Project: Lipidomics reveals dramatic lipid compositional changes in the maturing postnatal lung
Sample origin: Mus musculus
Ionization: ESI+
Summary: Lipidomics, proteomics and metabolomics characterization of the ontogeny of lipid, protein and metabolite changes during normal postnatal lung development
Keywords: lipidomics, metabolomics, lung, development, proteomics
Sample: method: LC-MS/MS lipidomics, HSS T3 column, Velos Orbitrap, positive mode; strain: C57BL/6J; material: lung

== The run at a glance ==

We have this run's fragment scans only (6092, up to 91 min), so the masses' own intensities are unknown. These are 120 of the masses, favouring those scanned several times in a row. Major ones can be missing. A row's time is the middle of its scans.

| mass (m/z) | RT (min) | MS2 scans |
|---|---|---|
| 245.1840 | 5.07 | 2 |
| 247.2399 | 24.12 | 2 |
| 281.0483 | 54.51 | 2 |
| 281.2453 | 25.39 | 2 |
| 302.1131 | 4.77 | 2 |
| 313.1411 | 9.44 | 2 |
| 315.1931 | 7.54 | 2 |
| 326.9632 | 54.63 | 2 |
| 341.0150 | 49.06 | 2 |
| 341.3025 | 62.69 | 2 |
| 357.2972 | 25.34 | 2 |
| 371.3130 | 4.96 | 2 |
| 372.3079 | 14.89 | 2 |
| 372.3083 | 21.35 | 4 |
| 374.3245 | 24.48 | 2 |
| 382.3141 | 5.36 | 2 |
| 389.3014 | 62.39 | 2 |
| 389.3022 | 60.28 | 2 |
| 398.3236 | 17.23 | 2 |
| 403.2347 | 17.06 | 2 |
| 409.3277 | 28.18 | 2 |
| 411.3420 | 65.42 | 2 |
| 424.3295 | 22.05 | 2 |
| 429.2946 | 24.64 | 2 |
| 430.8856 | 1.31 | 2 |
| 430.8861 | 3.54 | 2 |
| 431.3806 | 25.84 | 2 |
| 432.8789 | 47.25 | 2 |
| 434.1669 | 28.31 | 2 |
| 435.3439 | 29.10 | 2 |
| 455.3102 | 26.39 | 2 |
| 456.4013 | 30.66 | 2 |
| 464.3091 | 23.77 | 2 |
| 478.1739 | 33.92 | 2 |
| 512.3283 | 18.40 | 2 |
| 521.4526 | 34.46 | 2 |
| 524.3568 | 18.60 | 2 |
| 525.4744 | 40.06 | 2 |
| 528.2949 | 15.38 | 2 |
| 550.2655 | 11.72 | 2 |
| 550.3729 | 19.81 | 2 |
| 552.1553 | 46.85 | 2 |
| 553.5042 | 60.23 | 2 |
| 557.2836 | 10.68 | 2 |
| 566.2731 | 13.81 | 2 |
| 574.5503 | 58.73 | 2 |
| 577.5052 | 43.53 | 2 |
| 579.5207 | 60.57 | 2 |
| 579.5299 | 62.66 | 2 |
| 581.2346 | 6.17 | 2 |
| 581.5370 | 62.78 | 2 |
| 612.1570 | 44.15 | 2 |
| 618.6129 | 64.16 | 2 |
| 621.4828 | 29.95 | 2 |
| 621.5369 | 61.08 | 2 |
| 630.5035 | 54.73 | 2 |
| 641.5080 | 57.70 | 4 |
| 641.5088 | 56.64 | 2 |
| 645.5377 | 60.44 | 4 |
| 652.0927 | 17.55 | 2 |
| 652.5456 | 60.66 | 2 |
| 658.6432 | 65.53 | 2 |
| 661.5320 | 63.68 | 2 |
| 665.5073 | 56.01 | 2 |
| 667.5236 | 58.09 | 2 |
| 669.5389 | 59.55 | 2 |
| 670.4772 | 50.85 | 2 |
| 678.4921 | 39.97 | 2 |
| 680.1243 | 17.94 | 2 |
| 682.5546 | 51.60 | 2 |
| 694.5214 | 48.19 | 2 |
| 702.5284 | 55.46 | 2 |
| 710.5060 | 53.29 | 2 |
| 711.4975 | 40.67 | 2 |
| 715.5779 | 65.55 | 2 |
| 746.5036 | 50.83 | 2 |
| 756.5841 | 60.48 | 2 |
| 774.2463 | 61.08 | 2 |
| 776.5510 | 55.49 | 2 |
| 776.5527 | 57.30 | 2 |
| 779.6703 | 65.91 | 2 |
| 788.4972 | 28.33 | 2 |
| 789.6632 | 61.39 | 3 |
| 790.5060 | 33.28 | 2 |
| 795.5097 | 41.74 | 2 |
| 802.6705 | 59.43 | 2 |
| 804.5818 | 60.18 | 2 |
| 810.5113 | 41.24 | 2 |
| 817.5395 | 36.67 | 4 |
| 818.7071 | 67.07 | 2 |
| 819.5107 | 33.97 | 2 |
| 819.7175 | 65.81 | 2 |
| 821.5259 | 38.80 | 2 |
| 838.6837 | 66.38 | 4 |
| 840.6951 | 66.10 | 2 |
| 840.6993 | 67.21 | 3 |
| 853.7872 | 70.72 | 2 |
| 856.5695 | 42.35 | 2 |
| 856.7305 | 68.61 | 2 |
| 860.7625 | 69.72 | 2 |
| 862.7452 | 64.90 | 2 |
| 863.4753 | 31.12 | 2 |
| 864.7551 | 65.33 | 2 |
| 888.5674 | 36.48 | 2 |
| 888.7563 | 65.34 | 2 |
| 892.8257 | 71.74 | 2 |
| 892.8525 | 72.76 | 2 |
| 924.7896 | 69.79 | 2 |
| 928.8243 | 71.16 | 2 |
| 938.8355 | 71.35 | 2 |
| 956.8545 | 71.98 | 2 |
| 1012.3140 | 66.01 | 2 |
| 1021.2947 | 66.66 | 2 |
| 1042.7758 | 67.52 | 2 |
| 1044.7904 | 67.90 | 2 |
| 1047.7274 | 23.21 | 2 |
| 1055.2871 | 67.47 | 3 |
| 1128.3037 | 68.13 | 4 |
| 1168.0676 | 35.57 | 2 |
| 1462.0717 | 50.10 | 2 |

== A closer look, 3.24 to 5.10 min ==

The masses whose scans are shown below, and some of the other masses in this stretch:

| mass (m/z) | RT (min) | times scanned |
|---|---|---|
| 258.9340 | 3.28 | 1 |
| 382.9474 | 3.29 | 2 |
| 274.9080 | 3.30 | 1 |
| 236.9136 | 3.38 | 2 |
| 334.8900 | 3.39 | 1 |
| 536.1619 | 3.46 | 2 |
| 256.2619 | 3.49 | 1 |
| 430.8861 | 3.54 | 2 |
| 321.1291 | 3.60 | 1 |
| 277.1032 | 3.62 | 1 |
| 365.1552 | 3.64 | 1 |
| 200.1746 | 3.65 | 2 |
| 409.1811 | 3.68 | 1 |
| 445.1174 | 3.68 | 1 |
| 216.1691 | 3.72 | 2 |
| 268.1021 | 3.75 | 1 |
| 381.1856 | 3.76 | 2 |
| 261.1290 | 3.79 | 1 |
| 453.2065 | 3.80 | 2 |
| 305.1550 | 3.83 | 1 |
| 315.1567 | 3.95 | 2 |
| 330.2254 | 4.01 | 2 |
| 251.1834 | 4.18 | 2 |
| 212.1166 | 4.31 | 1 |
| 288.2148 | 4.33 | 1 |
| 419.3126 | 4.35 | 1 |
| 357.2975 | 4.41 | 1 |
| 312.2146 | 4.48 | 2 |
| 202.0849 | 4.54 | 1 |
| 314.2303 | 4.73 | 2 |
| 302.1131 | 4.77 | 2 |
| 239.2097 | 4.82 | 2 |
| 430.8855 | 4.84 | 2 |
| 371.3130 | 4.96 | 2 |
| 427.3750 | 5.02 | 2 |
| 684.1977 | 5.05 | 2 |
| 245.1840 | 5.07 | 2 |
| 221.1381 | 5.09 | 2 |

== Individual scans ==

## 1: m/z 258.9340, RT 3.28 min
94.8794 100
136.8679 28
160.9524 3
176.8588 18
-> Likely inorganic or metal-containing ion. Confidence 0.65.

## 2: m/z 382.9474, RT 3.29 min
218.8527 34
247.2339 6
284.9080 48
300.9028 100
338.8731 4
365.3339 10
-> Likely inorganic or metal-containing ion. A better scan would help confirm this. Confidence 0.78.

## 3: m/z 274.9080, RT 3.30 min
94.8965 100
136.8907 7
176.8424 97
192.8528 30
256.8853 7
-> Likely inorganic or metal-containing ion. Confidence 0.65.

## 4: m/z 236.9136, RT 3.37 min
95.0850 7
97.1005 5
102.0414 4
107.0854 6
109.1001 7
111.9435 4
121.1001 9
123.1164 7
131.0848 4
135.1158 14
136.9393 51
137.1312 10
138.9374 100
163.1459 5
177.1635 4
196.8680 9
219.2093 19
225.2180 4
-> Losses from the precursor: H3PO4 to 138.9374. Formula: undetermined. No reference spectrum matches.

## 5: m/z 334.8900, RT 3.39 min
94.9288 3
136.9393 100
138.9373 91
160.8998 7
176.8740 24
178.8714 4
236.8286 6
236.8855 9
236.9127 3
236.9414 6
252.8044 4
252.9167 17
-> Likely inorganic or metal-containing ion. Confidence 0.80.

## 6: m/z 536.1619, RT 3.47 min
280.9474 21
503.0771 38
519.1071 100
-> Likely siloxane background ion. A better scan would help confirm this. Confidence 0.93.

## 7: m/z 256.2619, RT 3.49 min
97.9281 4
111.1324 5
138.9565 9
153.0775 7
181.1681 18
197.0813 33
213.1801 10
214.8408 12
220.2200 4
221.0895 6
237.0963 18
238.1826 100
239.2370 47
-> Ion formula probably C16H34NO+. A better scan would help confirm this. Much of the strong signal is not assigned to this ion.

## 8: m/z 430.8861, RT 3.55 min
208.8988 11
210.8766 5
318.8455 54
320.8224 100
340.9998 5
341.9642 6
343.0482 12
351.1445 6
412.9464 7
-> Likely inorganic or metal-containing ion. A better scan would help confirm this. Confidence 0.78.

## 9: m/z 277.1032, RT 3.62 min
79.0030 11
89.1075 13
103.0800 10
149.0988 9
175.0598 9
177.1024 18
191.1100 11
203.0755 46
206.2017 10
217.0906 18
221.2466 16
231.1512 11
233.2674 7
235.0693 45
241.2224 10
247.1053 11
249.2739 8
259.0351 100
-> By mass alone: 89.1075 C4H13N2+. Formula: undetermined. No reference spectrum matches.

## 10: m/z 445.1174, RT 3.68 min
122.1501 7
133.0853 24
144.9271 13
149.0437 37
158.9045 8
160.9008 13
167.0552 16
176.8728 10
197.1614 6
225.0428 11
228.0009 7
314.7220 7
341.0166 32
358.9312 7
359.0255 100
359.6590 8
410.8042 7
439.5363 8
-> Likely siloxane background ion. A better scan would help confirm this. Confidence 0.93.

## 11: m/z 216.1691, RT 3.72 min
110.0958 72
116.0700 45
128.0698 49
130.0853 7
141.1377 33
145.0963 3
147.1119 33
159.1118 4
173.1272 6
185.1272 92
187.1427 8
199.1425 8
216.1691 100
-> C10H22N3O2+; most likely C10H21N3O2 as [M+H]+. No structure assigned. Confidence 0.82.
Annotated peaks:
- 110.0958 C7H12N+
- 116.0700 C5H10NO2+
- 128.0698 C6H10NO2+ (C4H12N2 lost)
- 130.0853 C6H12NO2+ (C4H10N2 lost)
- 141.1377 C8H17N2+ (C2H5NO2 lost)
- 147.1119 C6H15N2O2+ (C4H7N lost)
- 173.1272 C8H17N2O2+ (C2H5N lost)
- 185.1272 C9H17N2O2+ (CH5N lost)
- 187.1427 C9H19N2O2+ (CH3N lost)
- 199.1425 C10H19N2O2+ (NH3 lost)
- 216.1691 precursor

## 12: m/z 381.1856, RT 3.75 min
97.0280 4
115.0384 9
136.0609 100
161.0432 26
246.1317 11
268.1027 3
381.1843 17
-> C16H25N6O5+; most likely C16H24N6O5 as [M+H]+. No structure assigned. Confidence 0.97.
Annotated peaks:
- 115.0384 C5H7O3+
- 136.0609 C5H6N5+
- 161.0432 C6H9O5+
- 246.1317 C11H20NO5+
- 381.1843 precursor

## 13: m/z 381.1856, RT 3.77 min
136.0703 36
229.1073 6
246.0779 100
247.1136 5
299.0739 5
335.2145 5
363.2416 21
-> Ion formula C16H25N6O5+; adduct and structure open. A better scan would help confirm this.

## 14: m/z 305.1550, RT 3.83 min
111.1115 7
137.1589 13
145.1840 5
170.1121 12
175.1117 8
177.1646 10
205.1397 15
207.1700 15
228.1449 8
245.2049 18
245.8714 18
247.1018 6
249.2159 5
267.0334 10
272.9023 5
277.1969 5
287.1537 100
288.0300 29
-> Ion formula probably C12H26NaO7+. This ion alone may not settle the call. Much of the strong signal is not assigned to this ion.

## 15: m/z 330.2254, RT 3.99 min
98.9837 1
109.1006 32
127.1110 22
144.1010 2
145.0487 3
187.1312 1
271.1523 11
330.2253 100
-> Ion formula C17H32NO5+; adduct and structure open. Confidence 0.96.
Annotated peaks:
- 109.1006 C8H13+
- 127.1110 C8H15O+
- 144.1010 C7H14NO2+
- 145.0487 C6H9O4+
- 187.1312 C10H19O3+
- 271.1523 C14H23O5+ (C3H9N lost)
- 330.2253 precursor

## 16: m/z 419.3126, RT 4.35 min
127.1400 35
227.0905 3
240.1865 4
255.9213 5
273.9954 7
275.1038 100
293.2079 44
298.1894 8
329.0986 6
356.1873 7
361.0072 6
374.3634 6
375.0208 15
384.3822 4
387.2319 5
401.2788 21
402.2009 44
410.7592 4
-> Ion formula probably C26H43O4+. Much of the strong signal is not assigned to this ion.

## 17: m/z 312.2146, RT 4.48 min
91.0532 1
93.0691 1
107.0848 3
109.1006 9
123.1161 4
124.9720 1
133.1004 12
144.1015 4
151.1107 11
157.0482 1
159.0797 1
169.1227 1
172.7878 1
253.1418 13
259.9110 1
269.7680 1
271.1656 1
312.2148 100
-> Ion formula C17H30NO4+; adduct and structure open. Confidence 0.99.
Annotated peaks:
- 91.0532 C7H7+
- 93.0691 C7H9+
- 107.0848 C8H11+
- 109.1006 C8H13+
- 123.1161 C9H15+
- 133.1004 C10H13+
- 144.1015 C7H14NO2+
- 151.1107 C10H15O+
- 157.0482 C7H9O4+
- 159.0797 C11H11O+
- 253.1418 C14H21O4+ (C3H9N lost)
- 312.2148 precursor

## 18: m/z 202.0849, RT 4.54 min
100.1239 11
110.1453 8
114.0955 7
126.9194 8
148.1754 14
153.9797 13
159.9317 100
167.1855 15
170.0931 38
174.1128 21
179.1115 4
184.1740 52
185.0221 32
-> Ion formula C12H12NO2+; adduct and structure open. A better scan would help confirm this. Much of the strong signal is not assigned to this ion.

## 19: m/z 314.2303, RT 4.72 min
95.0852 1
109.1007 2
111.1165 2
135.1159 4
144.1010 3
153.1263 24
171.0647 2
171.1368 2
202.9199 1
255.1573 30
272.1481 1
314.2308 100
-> Ion formula C17H32NO4+; adduct and structure open. Confidence 1.00.
Annotated peaks:
- 95.0852 C7H11+
- 109.1007 C8H13+
- 111.1165 C8H15+
- 135.1159 C10H15+
- 144.1010 C7H14NO2+
- 153.1263 C10H17O+
- 171.0647 C8H11O4+
- 171.1368 C10H19O2+
- 255.1573 C14H23O4+ (C3H9N lost)
- 314.2308 precursor

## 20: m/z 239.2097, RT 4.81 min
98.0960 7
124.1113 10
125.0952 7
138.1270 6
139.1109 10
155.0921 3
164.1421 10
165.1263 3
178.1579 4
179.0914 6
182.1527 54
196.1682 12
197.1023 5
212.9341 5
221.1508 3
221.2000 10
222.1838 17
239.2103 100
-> C14H27N2O+; most likely C14H26N2O as [M+H]+. No structure assigned. Confidence 0.70.
Annotated peaks:
- 98.0960 C6H12N+
- 124.1113 C8H14N+
- 125.0952 C8H13O+
- 138.1270 C9H16N+
- 139.1109 C9H15O+
- 164.1421 C11H18N+ (C3H9NO lost)
- 165.1263 C11H17O+ (C3H10N2 lost)
- 178.1579 C12H20N+ (C2H7NO lost)
- 182.1527 C11H20NO+ (C3H7N lost)
- 196.1682 C12H22NO+ (C2H5N lost)
- 221.2000 C14H25N2+ (H2O lost)
- 222.1838 C14H24NO+ (NH3 lost)
- 239.2103 precursor

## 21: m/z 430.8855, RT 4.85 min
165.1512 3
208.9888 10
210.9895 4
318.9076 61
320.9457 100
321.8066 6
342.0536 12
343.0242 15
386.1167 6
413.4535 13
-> Likely inorganic or metal-containing ion. A better scan would help confirm this. Confidence 0.78.

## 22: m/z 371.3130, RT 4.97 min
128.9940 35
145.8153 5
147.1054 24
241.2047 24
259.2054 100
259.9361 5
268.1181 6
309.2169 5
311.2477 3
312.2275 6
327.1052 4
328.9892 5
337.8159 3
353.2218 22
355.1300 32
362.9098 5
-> Ion formula C22H43O4+; adduct and structure open. A better scan would help confirm this. Much of the strong signal is not assigned to this ion.

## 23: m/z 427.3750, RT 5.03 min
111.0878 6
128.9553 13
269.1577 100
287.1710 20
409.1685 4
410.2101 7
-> Ion formula C26H51O4+; adduct and structure open. A better scan would help confirm this. Much of the strong signal is not assigned to this ion.

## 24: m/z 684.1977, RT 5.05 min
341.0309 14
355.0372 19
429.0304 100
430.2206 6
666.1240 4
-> Likely siloxane background ion. A better scan would help confirm this. Confidence 0.93.

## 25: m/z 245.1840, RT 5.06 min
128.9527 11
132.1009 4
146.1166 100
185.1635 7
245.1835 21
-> C12H25N2O3+; most likely C12H24N2O3 as [M+H]+. No structure assigned. Confidence 0.98.
Annotated peaks:
- 132.1009 C6H14NO2+
- 146.1166 C7H16NO2+ (C5H9NO lost)
- 185.1635 C10H21N2O+ (C2H4O2 lost)
- 245.1835 precursor

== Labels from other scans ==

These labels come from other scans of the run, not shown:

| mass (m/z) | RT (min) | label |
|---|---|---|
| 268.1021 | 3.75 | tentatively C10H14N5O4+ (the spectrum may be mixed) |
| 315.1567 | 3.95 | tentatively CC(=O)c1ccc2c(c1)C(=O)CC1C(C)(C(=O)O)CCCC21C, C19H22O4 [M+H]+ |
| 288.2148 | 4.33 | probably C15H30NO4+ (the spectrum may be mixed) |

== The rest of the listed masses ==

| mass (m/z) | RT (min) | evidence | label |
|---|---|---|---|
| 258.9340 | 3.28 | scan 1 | probably an inorganic or metal-containing ion |
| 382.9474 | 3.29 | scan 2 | probably an inorganic or metal-containing ion |
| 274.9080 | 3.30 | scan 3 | probably an inorganic or metal-containing ion |
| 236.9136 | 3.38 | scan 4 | unknown |
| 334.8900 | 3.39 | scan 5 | probably an inorganic or metal-containing ion |
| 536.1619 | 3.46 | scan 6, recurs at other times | probably a siloxane background ion (perhaps background, or a peak's tail) |
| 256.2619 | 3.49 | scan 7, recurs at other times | tentatively C16H34NO+ (the spectrum may be mixed) (perhaps background, or a peak's tail) |
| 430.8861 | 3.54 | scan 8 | probably an inorganic or metal-containing ion |
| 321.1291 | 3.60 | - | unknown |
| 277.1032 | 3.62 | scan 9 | unknown |
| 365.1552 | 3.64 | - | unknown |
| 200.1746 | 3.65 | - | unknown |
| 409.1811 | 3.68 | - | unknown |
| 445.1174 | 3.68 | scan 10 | probably a siloxane background ion |
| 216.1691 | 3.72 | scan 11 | probably C10H21N3O2 [M+H]+ |
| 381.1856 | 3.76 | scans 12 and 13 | probably C16H24N6O5 [M+H]+ |
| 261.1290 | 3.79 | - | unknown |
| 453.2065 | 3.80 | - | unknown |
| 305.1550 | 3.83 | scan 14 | tentatively C12H26NaO7+ (the spectrum may be mixed) |
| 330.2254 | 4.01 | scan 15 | C17H32NO5+ |
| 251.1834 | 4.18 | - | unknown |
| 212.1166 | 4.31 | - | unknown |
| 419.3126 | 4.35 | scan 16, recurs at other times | tentatively C26H43O4+ (the spectrum may be mixed) (perhaps background, or a peak's tail) |
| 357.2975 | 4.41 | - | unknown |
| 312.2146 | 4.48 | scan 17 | C17H30NO4+ |
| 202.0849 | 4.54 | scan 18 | probably C12H12NO2+ (the spectrum may be mixed) |
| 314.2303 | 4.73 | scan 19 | C17H32NO4+ |
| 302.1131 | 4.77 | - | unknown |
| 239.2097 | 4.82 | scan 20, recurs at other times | probably C14H26N2O [M+H]+ (perhaps background, or a peak's tail) |
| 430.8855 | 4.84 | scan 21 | probably an inorganic or metal-containing ion |
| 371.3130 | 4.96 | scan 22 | probably C22H43O4+ (the spectrum may be mixed) |
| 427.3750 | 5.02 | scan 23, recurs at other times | probably C26H51O4+ (the spectrum may be mixed) (perhaps background, or a peak's tail) |
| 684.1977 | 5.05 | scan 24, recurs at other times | probably a siloxane background ion (perhaps background, or a peak's tail) |
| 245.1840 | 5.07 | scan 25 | probably C12H24N2O3 [M+H]+ |
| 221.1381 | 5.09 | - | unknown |